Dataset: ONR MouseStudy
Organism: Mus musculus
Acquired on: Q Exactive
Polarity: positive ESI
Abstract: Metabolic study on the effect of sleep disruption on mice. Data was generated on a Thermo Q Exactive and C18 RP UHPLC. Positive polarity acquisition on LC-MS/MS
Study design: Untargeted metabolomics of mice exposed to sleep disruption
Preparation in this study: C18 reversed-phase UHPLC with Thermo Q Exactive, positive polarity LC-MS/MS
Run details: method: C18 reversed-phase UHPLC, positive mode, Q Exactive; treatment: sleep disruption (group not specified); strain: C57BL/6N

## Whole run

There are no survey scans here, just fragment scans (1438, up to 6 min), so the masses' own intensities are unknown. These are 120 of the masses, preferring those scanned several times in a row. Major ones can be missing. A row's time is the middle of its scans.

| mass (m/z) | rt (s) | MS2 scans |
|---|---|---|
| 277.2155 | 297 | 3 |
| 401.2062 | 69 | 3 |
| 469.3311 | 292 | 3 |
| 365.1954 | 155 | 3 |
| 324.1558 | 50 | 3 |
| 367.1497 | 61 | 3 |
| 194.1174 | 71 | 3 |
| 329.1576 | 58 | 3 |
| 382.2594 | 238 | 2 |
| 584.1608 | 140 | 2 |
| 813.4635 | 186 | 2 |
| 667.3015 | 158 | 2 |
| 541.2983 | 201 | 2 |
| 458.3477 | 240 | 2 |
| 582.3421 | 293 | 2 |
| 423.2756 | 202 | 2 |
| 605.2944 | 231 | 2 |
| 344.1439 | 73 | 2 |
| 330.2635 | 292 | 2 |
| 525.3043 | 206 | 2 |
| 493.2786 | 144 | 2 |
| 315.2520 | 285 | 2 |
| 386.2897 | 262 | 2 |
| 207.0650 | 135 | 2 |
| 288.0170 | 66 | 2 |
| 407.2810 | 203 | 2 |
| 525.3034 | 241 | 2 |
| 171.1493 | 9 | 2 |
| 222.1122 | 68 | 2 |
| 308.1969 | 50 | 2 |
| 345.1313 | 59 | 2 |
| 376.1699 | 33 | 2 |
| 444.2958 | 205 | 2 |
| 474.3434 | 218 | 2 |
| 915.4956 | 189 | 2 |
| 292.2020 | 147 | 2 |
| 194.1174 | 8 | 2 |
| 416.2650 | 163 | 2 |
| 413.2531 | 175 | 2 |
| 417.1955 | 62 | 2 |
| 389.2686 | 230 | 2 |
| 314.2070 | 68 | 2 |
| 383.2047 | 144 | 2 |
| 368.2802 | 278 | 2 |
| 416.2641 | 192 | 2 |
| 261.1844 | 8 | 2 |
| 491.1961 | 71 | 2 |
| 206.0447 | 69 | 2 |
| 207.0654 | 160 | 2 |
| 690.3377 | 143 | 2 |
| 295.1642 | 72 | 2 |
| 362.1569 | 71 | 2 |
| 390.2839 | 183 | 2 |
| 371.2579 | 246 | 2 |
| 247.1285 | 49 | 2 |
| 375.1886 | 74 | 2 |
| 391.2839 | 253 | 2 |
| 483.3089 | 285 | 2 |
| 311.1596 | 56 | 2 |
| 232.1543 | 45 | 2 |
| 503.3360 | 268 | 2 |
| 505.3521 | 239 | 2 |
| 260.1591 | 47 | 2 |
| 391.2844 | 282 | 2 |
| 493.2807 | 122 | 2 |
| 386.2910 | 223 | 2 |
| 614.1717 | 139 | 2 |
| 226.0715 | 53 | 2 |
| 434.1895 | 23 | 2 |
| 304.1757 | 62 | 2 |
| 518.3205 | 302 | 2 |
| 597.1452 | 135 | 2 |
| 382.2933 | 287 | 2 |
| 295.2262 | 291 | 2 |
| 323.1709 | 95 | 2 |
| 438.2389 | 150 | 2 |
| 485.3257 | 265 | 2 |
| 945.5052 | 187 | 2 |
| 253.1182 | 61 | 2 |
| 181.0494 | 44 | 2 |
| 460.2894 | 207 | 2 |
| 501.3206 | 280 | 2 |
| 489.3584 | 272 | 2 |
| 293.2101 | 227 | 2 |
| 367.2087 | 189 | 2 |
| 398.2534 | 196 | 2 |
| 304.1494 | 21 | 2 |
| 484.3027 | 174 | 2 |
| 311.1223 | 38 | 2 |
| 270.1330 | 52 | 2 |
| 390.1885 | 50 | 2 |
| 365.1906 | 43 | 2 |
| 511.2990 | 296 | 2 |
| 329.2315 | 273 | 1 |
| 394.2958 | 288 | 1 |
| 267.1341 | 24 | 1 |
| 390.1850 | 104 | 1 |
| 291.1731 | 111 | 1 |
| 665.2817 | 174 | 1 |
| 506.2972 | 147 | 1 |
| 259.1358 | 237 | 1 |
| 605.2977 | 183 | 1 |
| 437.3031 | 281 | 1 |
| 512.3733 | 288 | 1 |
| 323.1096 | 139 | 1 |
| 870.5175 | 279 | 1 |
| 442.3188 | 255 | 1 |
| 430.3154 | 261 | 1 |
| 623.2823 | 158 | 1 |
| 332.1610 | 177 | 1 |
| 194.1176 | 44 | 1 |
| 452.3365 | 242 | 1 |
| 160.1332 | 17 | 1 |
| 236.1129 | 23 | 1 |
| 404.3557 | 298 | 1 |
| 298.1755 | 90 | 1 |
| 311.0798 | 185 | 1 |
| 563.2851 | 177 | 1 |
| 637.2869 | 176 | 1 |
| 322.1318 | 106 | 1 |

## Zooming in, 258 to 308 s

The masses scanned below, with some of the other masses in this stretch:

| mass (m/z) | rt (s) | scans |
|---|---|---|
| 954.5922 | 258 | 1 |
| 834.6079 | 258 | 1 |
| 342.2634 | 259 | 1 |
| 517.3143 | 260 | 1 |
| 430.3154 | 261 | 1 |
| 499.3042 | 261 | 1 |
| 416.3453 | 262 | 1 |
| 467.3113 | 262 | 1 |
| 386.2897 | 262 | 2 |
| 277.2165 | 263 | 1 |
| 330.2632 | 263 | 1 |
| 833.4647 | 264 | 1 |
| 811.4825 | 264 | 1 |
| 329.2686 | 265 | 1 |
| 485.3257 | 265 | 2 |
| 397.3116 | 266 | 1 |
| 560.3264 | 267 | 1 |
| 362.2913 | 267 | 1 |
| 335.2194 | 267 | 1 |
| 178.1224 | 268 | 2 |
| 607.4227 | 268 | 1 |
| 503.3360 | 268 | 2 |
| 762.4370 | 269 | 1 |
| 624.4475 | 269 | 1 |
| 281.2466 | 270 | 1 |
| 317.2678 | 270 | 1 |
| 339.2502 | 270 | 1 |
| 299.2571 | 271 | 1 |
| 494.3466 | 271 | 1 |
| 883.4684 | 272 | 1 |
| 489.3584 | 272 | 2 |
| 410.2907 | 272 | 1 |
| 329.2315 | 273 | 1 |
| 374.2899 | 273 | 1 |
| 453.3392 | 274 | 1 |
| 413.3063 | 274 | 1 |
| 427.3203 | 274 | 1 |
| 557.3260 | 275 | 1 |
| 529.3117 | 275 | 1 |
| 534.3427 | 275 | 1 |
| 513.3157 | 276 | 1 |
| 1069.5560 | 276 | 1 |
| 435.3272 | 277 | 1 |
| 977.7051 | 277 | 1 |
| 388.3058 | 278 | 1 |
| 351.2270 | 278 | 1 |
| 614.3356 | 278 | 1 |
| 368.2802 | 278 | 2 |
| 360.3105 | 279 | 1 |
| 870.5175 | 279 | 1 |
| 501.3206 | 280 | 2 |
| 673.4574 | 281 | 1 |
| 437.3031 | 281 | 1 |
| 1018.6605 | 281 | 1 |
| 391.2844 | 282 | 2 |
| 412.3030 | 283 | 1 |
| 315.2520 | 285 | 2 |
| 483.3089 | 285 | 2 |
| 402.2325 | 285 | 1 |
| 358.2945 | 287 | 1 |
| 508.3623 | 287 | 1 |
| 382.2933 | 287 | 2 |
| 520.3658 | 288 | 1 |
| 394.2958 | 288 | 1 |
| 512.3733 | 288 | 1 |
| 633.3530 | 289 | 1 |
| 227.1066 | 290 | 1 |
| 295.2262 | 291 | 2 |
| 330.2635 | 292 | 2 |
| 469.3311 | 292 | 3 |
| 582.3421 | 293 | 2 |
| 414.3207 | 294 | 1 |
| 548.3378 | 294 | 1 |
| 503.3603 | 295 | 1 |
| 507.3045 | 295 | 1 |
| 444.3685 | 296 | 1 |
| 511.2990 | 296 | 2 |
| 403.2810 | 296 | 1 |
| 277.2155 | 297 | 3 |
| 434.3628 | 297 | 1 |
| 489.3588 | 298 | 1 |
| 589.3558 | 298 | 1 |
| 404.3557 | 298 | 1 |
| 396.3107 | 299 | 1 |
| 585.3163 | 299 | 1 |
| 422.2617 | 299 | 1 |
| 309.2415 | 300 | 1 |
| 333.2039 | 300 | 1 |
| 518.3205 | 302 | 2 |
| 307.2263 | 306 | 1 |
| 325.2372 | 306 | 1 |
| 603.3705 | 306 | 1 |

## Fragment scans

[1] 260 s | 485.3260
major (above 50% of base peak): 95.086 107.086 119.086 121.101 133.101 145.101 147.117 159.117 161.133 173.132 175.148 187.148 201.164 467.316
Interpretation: Peaks explained: 187.148 C14H19+, 173.132 C13H17+, 159.117 C12H15+, 145.101 C11H13+, 119.086 C9H11+, 95.086 C7H11+. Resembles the [M+H-H2O]+ spectrum of Asiatic Acid (CC1CCC2(C(=O)O)CCC3(C)C(=CCC4C5(C)CC(O)C(O)C(C)(CO)C5CCC43C)C2C1C, m/z 471.3469); the precursor differs by +O -H2. That gives C30H45O5+. Most simply CH2 oxidized to a carbonyl, position undetermined. The scaffold is a hypothesis.

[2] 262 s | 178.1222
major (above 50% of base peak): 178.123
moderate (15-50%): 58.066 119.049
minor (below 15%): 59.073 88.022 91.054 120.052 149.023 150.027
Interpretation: Assigned ions: 119.049 C8H7O+, 91.054 C7H7+, 58.066 C3H8N+. Composition C11H16NO+; not identified further. Likely class: Benzene and substituted derivatives.
Structure candidates for C11H16NO [M]+, most likely first: (3-formylphenyl)methyl-trimethylazanium, C[N+](C)(C)Cc1cccc(C=O)c1 34% | (2-formylphenyl)methyl-trimethylazanium, C[N+](C)(C)Cc1ccccc1C=O 27% | trimethyl(phenacyl)azanium, C[N+](C)(C)CC(=O)c1ccccc1 16% | (4-formylphenyl)methyl-trimethylazanium, C[N+](C)(C)Cc1ccc(C=O)cc1 4% | none of these 19%

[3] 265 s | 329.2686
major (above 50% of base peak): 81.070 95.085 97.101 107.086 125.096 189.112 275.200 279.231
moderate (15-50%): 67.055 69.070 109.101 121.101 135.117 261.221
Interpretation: Fragment formulas: 279.231 C18H31O2+, 107.086 C8H11+. Likely formula C19H36O4 ([M+H]+, ion C19H37O4+).

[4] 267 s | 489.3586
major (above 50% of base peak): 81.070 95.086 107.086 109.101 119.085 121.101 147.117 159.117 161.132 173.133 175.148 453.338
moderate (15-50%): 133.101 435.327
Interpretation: Fragment formulas: 161.132 C12H17+, 109.101 C8H13+, 95.086 C7H11+. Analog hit: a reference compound | CC(=CCCC(C)C1CCC2(C)C3=CCC4C(C)(C)C(=O)CCC4(C)C3CCC12C)C(=O)O | [M+H]+ | delta +34.0055 | +H2O2. Likely C30H48O5, observed as [M+H]+. Reads as two hydroxyls across a double bond. The link is tentative.

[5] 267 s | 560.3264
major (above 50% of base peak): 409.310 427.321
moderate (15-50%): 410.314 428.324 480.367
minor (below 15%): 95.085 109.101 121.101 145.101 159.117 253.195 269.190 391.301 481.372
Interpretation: Fragment formulas: 480.367 C28H50NO5+, 269.190 C19H25O+, 145.101 C11H13+, 95.085 C7H11+. Best ion formula, uncertain: C28H50NO8S+.

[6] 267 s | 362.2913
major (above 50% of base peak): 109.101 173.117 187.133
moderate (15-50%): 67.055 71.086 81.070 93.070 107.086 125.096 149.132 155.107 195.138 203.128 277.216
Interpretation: Peaks explained: 187.133 C10H19O3+, 173.117 C9H17O3+, 109.101 C8H13+. Likely the lipid FA 19:1;O3 (C19H36O5, [M+NH4]+).

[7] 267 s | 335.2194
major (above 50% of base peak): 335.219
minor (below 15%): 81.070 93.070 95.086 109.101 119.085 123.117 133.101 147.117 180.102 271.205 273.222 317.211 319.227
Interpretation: Neutral losses: H2O to 317.211, CH2O2 + H2O to 271.205. Likely formula C18H32O4 ([M+Na]+, ion C18H32NaO4+). Another ion of the same compound would help confirm this.

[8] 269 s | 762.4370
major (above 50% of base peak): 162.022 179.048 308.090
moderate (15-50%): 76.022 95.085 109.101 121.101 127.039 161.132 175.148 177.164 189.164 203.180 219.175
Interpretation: Fragment formulas: 203.180 C15H23+, 189.164 C14H21+, 162.022 C5H8NO3S+, 127.039 C6H7O3+, 95.085 C7H11+, 76.022 C2H6NS+. Best ion formula, uncertain: C40H64N3O9S+.

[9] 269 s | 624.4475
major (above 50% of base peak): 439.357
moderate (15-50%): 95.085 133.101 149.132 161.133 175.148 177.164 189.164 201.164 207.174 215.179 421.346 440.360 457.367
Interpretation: Assigned product ions: 207.174 C14H23O+, 189.164 C14H21+. Likely formula C35H58O8 ([M+NH4]+, ion C35H62NO8+).
Structure candidates for C35H58O8 [M+NH4]+, most likely first: CC1(C)CC2C3=CCC4C5(C)CCC(O)C(C)(CO)C5CCC4(C)C3(C)CCC2(C)C(OC2OCC(O)C(O)C2O)C1O 13% | CC1(C)CC2C3=CCC4C5(C)CCC(O)C(C)(CO)C5CCC4(C)C3(C)CCC2(C)C(O)C1OC1OCC(O)C(O)C1O 5% | none of these 82%

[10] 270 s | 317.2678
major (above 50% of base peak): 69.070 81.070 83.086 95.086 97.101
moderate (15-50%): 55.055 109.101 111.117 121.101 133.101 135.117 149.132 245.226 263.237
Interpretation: Neutral losses: 3 H2O to 263.237. Assigned product ions: 97.101 C7H13+, 83.086 C6H11+, 81.070 C6H9+, 69.070 C5H9+. [M+H]+ of C18H36O4; probably 9,10-Dihydroxystearic acid, CCCCCCCCC(O)C(O)CCCCCCCC(=O)O or a near isomer.

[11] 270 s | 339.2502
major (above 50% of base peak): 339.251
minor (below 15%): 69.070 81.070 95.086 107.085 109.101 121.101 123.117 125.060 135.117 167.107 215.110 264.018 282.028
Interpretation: Comes out with scan 10, and together they fit one molecule, C18H36O4, as [M+H]+ there and [M+Na]+ here. From this scan alone: Assigned product ions: 95.086 C7H11+, 81.070 C6H9+. Likely formula C20H34O4 ([M+H]+, ion C20H35O4+).

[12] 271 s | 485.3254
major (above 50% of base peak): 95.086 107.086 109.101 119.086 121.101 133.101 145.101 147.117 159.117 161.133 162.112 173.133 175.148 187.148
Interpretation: Assigned ions: 187.148 C14H19+, 159.117 C12H15+, 145.101 C11H13+, 95.086 C7H11+. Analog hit: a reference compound | COC(=O)C1(C)CCC2(C)CCC3(C)C(=C2C1)CC(=O)C1C2(C)CCC(=O)C(C)(C)C2CCC13C | [M+H]+ | delta +1.9793 | +O -CH2. Formula C30H44O5, [M+H]+. Treat the relationship as a lead only.

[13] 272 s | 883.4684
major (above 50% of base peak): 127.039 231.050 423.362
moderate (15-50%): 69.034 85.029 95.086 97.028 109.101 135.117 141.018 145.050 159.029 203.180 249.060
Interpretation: Assigned product ions: 423.362 C30H47O+, 249.060 C9H13O8+, 231.050 C9H11O7+, 127.039 C6H7O3+, 95.086 C7H11+, 85.029 C4H5O2+. Composition C45H71O17+; not identified further.

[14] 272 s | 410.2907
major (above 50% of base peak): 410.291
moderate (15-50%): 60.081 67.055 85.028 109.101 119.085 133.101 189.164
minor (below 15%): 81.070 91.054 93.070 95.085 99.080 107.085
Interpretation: Fragments: 189.164 C14H21+, 119.085 C9H11+, 109.101 C8H13+, 67.055 C5H7+. CAR 16:3;O, C23H39NO5, [M+H]+; acylcarnitine by its class-specific fragments.

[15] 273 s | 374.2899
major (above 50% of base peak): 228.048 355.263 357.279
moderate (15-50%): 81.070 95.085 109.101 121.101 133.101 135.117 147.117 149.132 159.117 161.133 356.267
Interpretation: Best ion formula, uncertain: C20H40NO5+. A better scan would help confirm this.

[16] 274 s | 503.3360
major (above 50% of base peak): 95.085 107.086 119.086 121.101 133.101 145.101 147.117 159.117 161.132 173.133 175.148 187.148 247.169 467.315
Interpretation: Level 3: C30H46O6 | [M+H]+ | ilexgeninA or isomer | CC1CCC2(C(=O)O)CCC3(C)C(=CCC4C5(C)CCC(O)C(C)(C(=O)O)C5CCC43C)C2C1(C)O

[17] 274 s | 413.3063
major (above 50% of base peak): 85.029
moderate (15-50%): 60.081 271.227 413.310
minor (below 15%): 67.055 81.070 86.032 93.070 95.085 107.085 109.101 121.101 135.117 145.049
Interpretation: Composition C27H41O3+; not identified further. A better scan would help confirm this.

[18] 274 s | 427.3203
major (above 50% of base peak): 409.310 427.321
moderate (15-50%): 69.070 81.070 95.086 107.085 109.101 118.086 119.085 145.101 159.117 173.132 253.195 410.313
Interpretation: Appears at about the same time as scan 14, and together they fit one molecule, C23H39NO5, as [M+H]+ there and [M+NH4]+ here. From this scan alone: Neutral losses: H2O to 409.310. Low-mass fragments fit 159.117 C12H15+, 145.101 C11H13+, 109.101 C8H13+, 95.086 C7H11+, 81.070 C6H9+.

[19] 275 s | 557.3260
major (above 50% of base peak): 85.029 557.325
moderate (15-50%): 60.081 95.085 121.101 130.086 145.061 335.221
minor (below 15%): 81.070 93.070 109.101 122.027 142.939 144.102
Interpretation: Low-mass fragments fit 109.101 C8H13+, 95.085 C7H11+, 85.029 C4H5O2+, 81.070 C6H9+, 60.081 C3H10N+. Commonly read as 85.029 (the acylcarnitine marker), though other structures fit.

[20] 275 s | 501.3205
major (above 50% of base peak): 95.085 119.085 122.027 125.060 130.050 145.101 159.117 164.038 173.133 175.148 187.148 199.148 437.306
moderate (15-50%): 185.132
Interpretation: Neutral losses: CH2O2 + H2O to 437.306. Fragment formulas: 187.148 C14H19+, 125.060 C7H9O2+. Composition C30H45O6+; not identified further.

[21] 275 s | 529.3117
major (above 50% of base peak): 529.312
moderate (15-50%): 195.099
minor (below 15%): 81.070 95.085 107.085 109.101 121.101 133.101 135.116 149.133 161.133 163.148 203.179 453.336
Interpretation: Best ion formula, uncertain: C29H46NaO7+. Another ion of the same compound would help confirm this.

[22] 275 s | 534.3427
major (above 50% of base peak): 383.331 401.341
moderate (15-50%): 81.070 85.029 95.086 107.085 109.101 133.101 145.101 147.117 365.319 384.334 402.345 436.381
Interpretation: Fragment formulas: 147.117 C11H15+, 109.101 C8H13+, 95.086 C7H11+. Likely formula C27H48O7S ([M+NH4]+, ion C27H52NO7S+).

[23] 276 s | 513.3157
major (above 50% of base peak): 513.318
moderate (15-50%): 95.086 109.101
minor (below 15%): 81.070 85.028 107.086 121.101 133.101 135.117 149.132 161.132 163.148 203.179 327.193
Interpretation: Peaks explained: 109.101 C8H13+, 95.086 C7H11+. Likely formula C29H46O6 ([M+Na]+, ion C29H46NaO6+).
Structure candidates for C29H46O6 [M+Na]+, most likely first: C=C(C)C(CC(O)C(C)(O)C1CCC2C3=CC(=O)C4CC(O)C(O)CC4(C)C3CCC21C)C(C)O 11% | none of these 89%

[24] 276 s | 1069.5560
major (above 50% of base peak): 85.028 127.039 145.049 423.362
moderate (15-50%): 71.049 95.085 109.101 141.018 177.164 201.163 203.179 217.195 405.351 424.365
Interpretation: Fragment formulas: 423.362 C30H47O+, 145.049 C6H9O4+, 141.018 C6H5O4+, 127.039 C6H7O3+, 95.085 C7H11+, 85.028 C4H5O2+. [M+H]+ of C54H84O21; probably Soyasaponin bg, CC1=C(O)C(=O)CC(OC2CC(C)(C)CC3C4=CCC5C6(C)CCC(OC7OC(C(=O)O)C(O)C(O)C7OC7OC(CO)C(O)C(O)C7OC7OC(C)C(O)C(O)C7O)C(C)(CO)C6CCC5(C)C4(C)CCC23C)O1 or a near isomer.
Structure candidates, most likely first: Soyasaponin bg, CC1=C(O)C(=O)CC(OC2CC(C)(C)CC3C4=CCC5C6(C)CCC(OC7OC(C(=O)O)C(O)C(O)C7OC7OC(CO)C(O)C(O)C7OC7OC(C)C(O)C(O)C7O)C(C)(CO)C6CCC5(C)C4(C)CCC23C)O1 as [M+H]+ 21% | Primulic acid, CC1OC(OC2C(OC3CCC4(C)C(CCC5(C)C4CC=C4C6CC(C)(C)CCC6(CO)C(O)CC45C)C3(C)C)OC(C(=O)O)C(OC3OC(COC4OC(CO)C(O)C(O)C4O)C(O)C(O)C3O)C2O)C(O)C(O)C1O as [M+H-2H2O]+ 3% | none of these 76%

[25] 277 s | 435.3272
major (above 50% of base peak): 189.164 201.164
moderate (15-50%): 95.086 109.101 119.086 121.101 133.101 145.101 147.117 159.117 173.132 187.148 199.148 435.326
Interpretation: Peaks explained: 201.164 C15H21+, 189.164 C14H21+, 187.148 C14H19+. Composition C30H43O2+; not identified further.

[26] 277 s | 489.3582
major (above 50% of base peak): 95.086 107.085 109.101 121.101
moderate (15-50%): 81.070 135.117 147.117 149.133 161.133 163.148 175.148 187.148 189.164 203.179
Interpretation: Fragment formulas: 109.101 C8H13+, 95.086 C7H11+. Level 3: related to the [M+H]+ ion of Platanic acid, CC(=O)C1CCC2(C(=O)O)CCC3(C)C(CCC4C5(C)CCC(O)C(C)(C)C5CCC43C)C12, with +CH2O (+30.0106 Da). So [M+H]+ of C30H48O5. Treat the relationship as a lead only.

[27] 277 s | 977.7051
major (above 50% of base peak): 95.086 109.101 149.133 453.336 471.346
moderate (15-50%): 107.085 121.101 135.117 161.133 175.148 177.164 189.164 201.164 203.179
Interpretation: Assigned ions: 471.346 C30H47O4+, 453.336 C30H45O3+, 203.179 C15H23+, 149.133 C11H17+, 109.101 C8H13+, 95.086 C7H11+. Composition C60H97O10+; not identified further.

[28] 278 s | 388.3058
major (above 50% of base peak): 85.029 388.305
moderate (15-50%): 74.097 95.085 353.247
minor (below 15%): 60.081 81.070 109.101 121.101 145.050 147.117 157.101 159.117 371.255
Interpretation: Fragments: 85.029 C4H5O2+, 74.097 C4H12N+. Lipid: CAR 14:0;O (C21H41NO5, [M+H]+).

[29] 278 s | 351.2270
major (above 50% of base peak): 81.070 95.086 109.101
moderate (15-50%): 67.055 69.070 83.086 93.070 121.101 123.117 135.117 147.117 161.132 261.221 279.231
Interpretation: Ranked ion formulas (unconfirmed): C19H31N2O4+, score 0.63. Top candidate: [M+H]+ of C19H30N2O4. If C19H31N2O4+: assigned product ions: 109.101 C8H13+, 95.086 C7H11+, 81.070 C6H9+.

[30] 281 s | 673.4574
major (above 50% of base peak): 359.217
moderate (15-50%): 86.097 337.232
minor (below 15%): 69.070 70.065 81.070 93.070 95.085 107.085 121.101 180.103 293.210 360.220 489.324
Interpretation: Low-mass fragments fit 107.085 C8H11+, 95.085 C7H11+, 93.070 C7H9+, 86.097 C5H12N+, 81.070 C6H9+. Commonly read as 86.097 (leucine or isoleucine immonium), though other structures fit.

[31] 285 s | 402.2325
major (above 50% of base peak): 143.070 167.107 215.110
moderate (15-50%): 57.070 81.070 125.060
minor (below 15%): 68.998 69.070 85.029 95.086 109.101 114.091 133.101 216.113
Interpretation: Low-mass fragments fit 109.101 C8H13+, 95.086 C7H11+, 85.029 C4H5O2+, 81.070 C6H9+, 57.070 C4H9+. Ranked ion formulas (unconfirmed): C20H36NO5S+, score 0.22.

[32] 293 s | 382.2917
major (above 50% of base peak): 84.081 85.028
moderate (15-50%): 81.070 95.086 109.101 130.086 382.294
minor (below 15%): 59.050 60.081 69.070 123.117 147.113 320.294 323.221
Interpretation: Fragment formulas: 95.086 C7H11+, 85.028 C4H5O2+, 84.081 C5H10N+, 81.070 C6H9+. Composition C22H40NO4+; not identified further.

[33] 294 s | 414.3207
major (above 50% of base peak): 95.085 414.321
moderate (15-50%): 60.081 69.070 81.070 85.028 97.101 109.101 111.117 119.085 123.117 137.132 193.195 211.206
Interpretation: Fragments: 109.101 C8H13+, 95.085 C7H11+. Composition C23H44NO5+; not identified further.

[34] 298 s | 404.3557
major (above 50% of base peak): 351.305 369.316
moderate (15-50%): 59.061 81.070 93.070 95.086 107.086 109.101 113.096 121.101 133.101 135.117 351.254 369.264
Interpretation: Low-mass fragments fit 135.117 C10H15+, 109.101 C8H13+, 95.086 C7H11+, 81.070 C6H9+, 59.061 C2H7N2+.

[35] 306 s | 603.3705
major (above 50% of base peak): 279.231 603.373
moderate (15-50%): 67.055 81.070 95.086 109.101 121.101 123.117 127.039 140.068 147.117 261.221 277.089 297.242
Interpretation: Low-mass fragments fit 123.117 C9H15+, 109.101 C8H13+, 95.086 C7H11+, 81.070 C6H9+, 67.055 C5H7+.

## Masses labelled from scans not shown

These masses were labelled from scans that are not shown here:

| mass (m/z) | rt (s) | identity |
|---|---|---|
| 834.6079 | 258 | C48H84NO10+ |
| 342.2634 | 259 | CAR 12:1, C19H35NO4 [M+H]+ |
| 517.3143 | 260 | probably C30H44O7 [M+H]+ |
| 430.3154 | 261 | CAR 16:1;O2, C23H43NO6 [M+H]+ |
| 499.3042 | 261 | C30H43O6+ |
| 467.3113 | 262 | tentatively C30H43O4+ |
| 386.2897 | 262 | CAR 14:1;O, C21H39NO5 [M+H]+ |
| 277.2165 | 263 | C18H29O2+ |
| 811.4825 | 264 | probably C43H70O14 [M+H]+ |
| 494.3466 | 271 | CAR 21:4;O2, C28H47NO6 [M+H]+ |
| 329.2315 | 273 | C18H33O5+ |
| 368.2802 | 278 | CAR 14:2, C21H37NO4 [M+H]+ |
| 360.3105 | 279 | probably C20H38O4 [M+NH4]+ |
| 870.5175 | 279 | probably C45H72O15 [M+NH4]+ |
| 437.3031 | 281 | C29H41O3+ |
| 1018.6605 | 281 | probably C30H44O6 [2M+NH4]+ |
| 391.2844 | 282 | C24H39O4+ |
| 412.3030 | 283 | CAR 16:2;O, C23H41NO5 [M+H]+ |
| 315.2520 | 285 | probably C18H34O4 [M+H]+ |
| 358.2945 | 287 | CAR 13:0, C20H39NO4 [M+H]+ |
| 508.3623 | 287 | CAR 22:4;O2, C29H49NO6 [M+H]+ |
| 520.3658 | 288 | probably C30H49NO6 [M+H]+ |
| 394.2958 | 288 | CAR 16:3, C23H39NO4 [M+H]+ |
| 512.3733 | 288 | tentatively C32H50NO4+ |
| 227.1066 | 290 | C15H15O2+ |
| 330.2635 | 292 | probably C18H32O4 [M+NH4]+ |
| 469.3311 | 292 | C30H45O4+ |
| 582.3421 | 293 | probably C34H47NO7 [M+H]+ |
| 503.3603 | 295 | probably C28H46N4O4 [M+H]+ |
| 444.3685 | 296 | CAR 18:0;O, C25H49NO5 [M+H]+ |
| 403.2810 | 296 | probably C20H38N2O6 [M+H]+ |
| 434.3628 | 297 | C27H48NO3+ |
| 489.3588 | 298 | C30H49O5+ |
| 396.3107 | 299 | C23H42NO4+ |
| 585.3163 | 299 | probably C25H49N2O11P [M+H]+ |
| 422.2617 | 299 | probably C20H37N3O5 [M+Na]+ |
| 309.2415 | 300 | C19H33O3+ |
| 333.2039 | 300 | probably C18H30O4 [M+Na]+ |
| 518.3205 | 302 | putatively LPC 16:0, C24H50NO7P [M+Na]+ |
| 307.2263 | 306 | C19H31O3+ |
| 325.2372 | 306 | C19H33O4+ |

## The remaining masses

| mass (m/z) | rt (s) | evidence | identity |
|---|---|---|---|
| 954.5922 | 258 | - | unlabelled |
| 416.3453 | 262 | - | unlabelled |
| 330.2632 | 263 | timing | probably [M+NH4]+ of the molecule that gives 335.2194 (C18H32O4) |
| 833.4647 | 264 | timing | probably [M+Na]+ of the molecule that gives 811.4825 (C43H70O14) |
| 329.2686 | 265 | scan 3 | probably C19H36O4 [M+H]+ |
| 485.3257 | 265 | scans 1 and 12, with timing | probably [M+H-H2O]+ of the molecule that gives 503.3360 (tentatively ilexgeninA or an isomer) |
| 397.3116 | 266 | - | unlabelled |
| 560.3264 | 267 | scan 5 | tentatively C28H50NO8S+ |
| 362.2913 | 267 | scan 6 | likely FA 19:1;O3, C19H36O5 [M+NH4]+ |
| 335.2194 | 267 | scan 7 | probably C18H32O4 [M+Na]+ |
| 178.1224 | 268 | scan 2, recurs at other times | C11H16NO+ (perhaps background, or a peak's tail) |
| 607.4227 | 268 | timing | probably [M+H]+ of the molecule that gives 624.4475 (C35H58O8) |
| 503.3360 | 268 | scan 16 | tentatively ilexgeninA or an isomer, C30H46O6 [M+H]+ |
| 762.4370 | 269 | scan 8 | tentatively C40H64N3O9S+ |
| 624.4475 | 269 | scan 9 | probably C35H58O8 [M+NH4]+ |
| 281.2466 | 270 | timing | probably [M+H-2H2O]+ of the molecule that gives 317.2678 (likely 9,10-Dihydroxystearic acid or an isomer) |
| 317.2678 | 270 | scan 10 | likely 9,10-Dihydroxystearic acid or an isomer, C18H36O4 [M+H]+ |
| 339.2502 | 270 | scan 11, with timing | probably C20H34O4 [M+H]+, though it may just be [M+Na]+ of the molecule that gives 317.2678 (likely 9,10-Dihydroxystearic acid or an isomer) |
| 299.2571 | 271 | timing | probably [M+H-H2O]+ of the molecule that gives 317.2678 (likely 9,10-Dihydroxystearic acid or an isomer) |
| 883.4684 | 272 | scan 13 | C45H71O17+ |
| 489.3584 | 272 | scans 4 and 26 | probably C30H48O5 [M+H]+ |
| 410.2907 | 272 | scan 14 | CAR 16:3;O, C23H39NO5 [M+H]+ |
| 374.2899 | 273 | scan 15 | tentatively C20H40NO5+ |
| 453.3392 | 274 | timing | probably [M+H-2H2O]+ of the molecule that gives 489.3584 (C30H48O5) |
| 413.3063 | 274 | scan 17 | probably C27H41O3+ |
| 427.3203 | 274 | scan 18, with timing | probably [M+NH4]+ of the molecule that gives 410.2907 (CAR 16:3;O) |
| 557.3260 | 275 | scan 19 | unlabelled |
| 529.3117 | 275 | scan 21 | tentatively C29H46NaO7+ |
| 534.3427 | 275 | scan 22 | probably C27H48O7S [M+NH4]+ |
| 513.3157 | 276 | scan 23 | probably C29H46O6 [M+Na]+ |
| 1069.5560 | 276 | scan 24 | likely Soyasaponin bg or an isomer, C54H84O21 [M+H]+ |
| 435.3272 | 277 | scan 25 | C30H43O2+ |
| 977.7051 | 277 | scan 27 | C60H97O10+ |
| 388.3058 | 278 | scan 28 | CAR 14:0;O, C21H41NO5 [M+H]+ |
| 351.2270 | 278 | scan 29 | unlabelled |
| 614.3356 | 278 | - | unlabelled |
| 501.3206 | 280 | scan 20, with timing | probably [M+H]+ of the molecule that gives 1018.6605 (C30H44O6) |
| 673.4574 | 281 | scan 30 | unlabelled |
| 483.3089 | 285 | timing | probably [M+H-H2O]+ of the molecule that gives 1018.6605 (C30H44O6) |
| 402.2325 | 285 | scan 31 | unlabelled |
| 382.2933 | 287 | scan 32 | C22H40NO4+ |
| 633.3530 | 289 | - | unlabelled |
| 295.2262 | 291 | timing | probably [M+H-H2O]+ of the molecule that gives 330.2635 (C18H32O4) |
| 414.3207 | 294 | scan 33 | C23H44NO5+ |
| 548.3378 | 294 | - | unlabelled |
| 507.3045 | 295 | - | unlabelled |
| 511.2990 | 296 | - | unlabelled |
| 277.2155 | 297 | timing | probably [M+H-2H2O]+ of the molecule that gives 330.2635 (C18H32O4) |
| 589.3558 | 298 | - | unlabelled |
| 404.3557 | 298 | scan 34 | unlabelled |
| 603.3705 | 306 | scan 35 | unlabelled |

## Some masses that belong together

- At 264 s, 2 masses probably come from one molecule, C43H70O14: 811.4825 [M+H]+ and 833.4647 [M+Na]+.
- At 267 s, 2 masses probably come from one molecule, C18H32O4: 335.2194 [M+Na]+ and 330.2632 [M+NH4]+.
- At 268 s, 2 masses probably come from one molecule, tentatively ilexgeninA or an isomer (C30H46O6): 503.3360 [M+H]+ and 485.3257 [M+H-H2O]+.
- At 269 s, 2 masses probably come from one molecule, C35H58O8: 624.4475 [M+NH4]+ and 607.4227 [M+H]+.
- At 270 s, 3 masses probably come from one molecule, likely 9,10-Dihydroxystearic acid or an isomer (C18H36O4): 317.2678 [M+H]+, 299.2571 [M+H-H2O]+ and 281.2466 [M+H-2H2O]+.
- At 272 s, 2 masses probably come from one molecule, C30H48O5: 489.3584 [M+H]+ and 453.3392 [M+H-2H2O]+.
- At 272 s, 2 masses probably come from one molecule, CAR 16:3;O (C23H39NO5): 410.2907 [M+H]+ and 427.3203 [M+NH4]+.
- At 281 s, 3 masses probably come from one molecule, C30H44O6: 1018.6605 [2M+NH4]+, 501.3206 [M+H]+ and 483.3089 [M+H-H2O]+.
- At 292 s, 3 masses probably come from one molecule, C18H32O4: 330.2635 [M+NH4]+, 295.2262 [M+H-H2O]+ and 277.2155 [M+H-2H2O]+.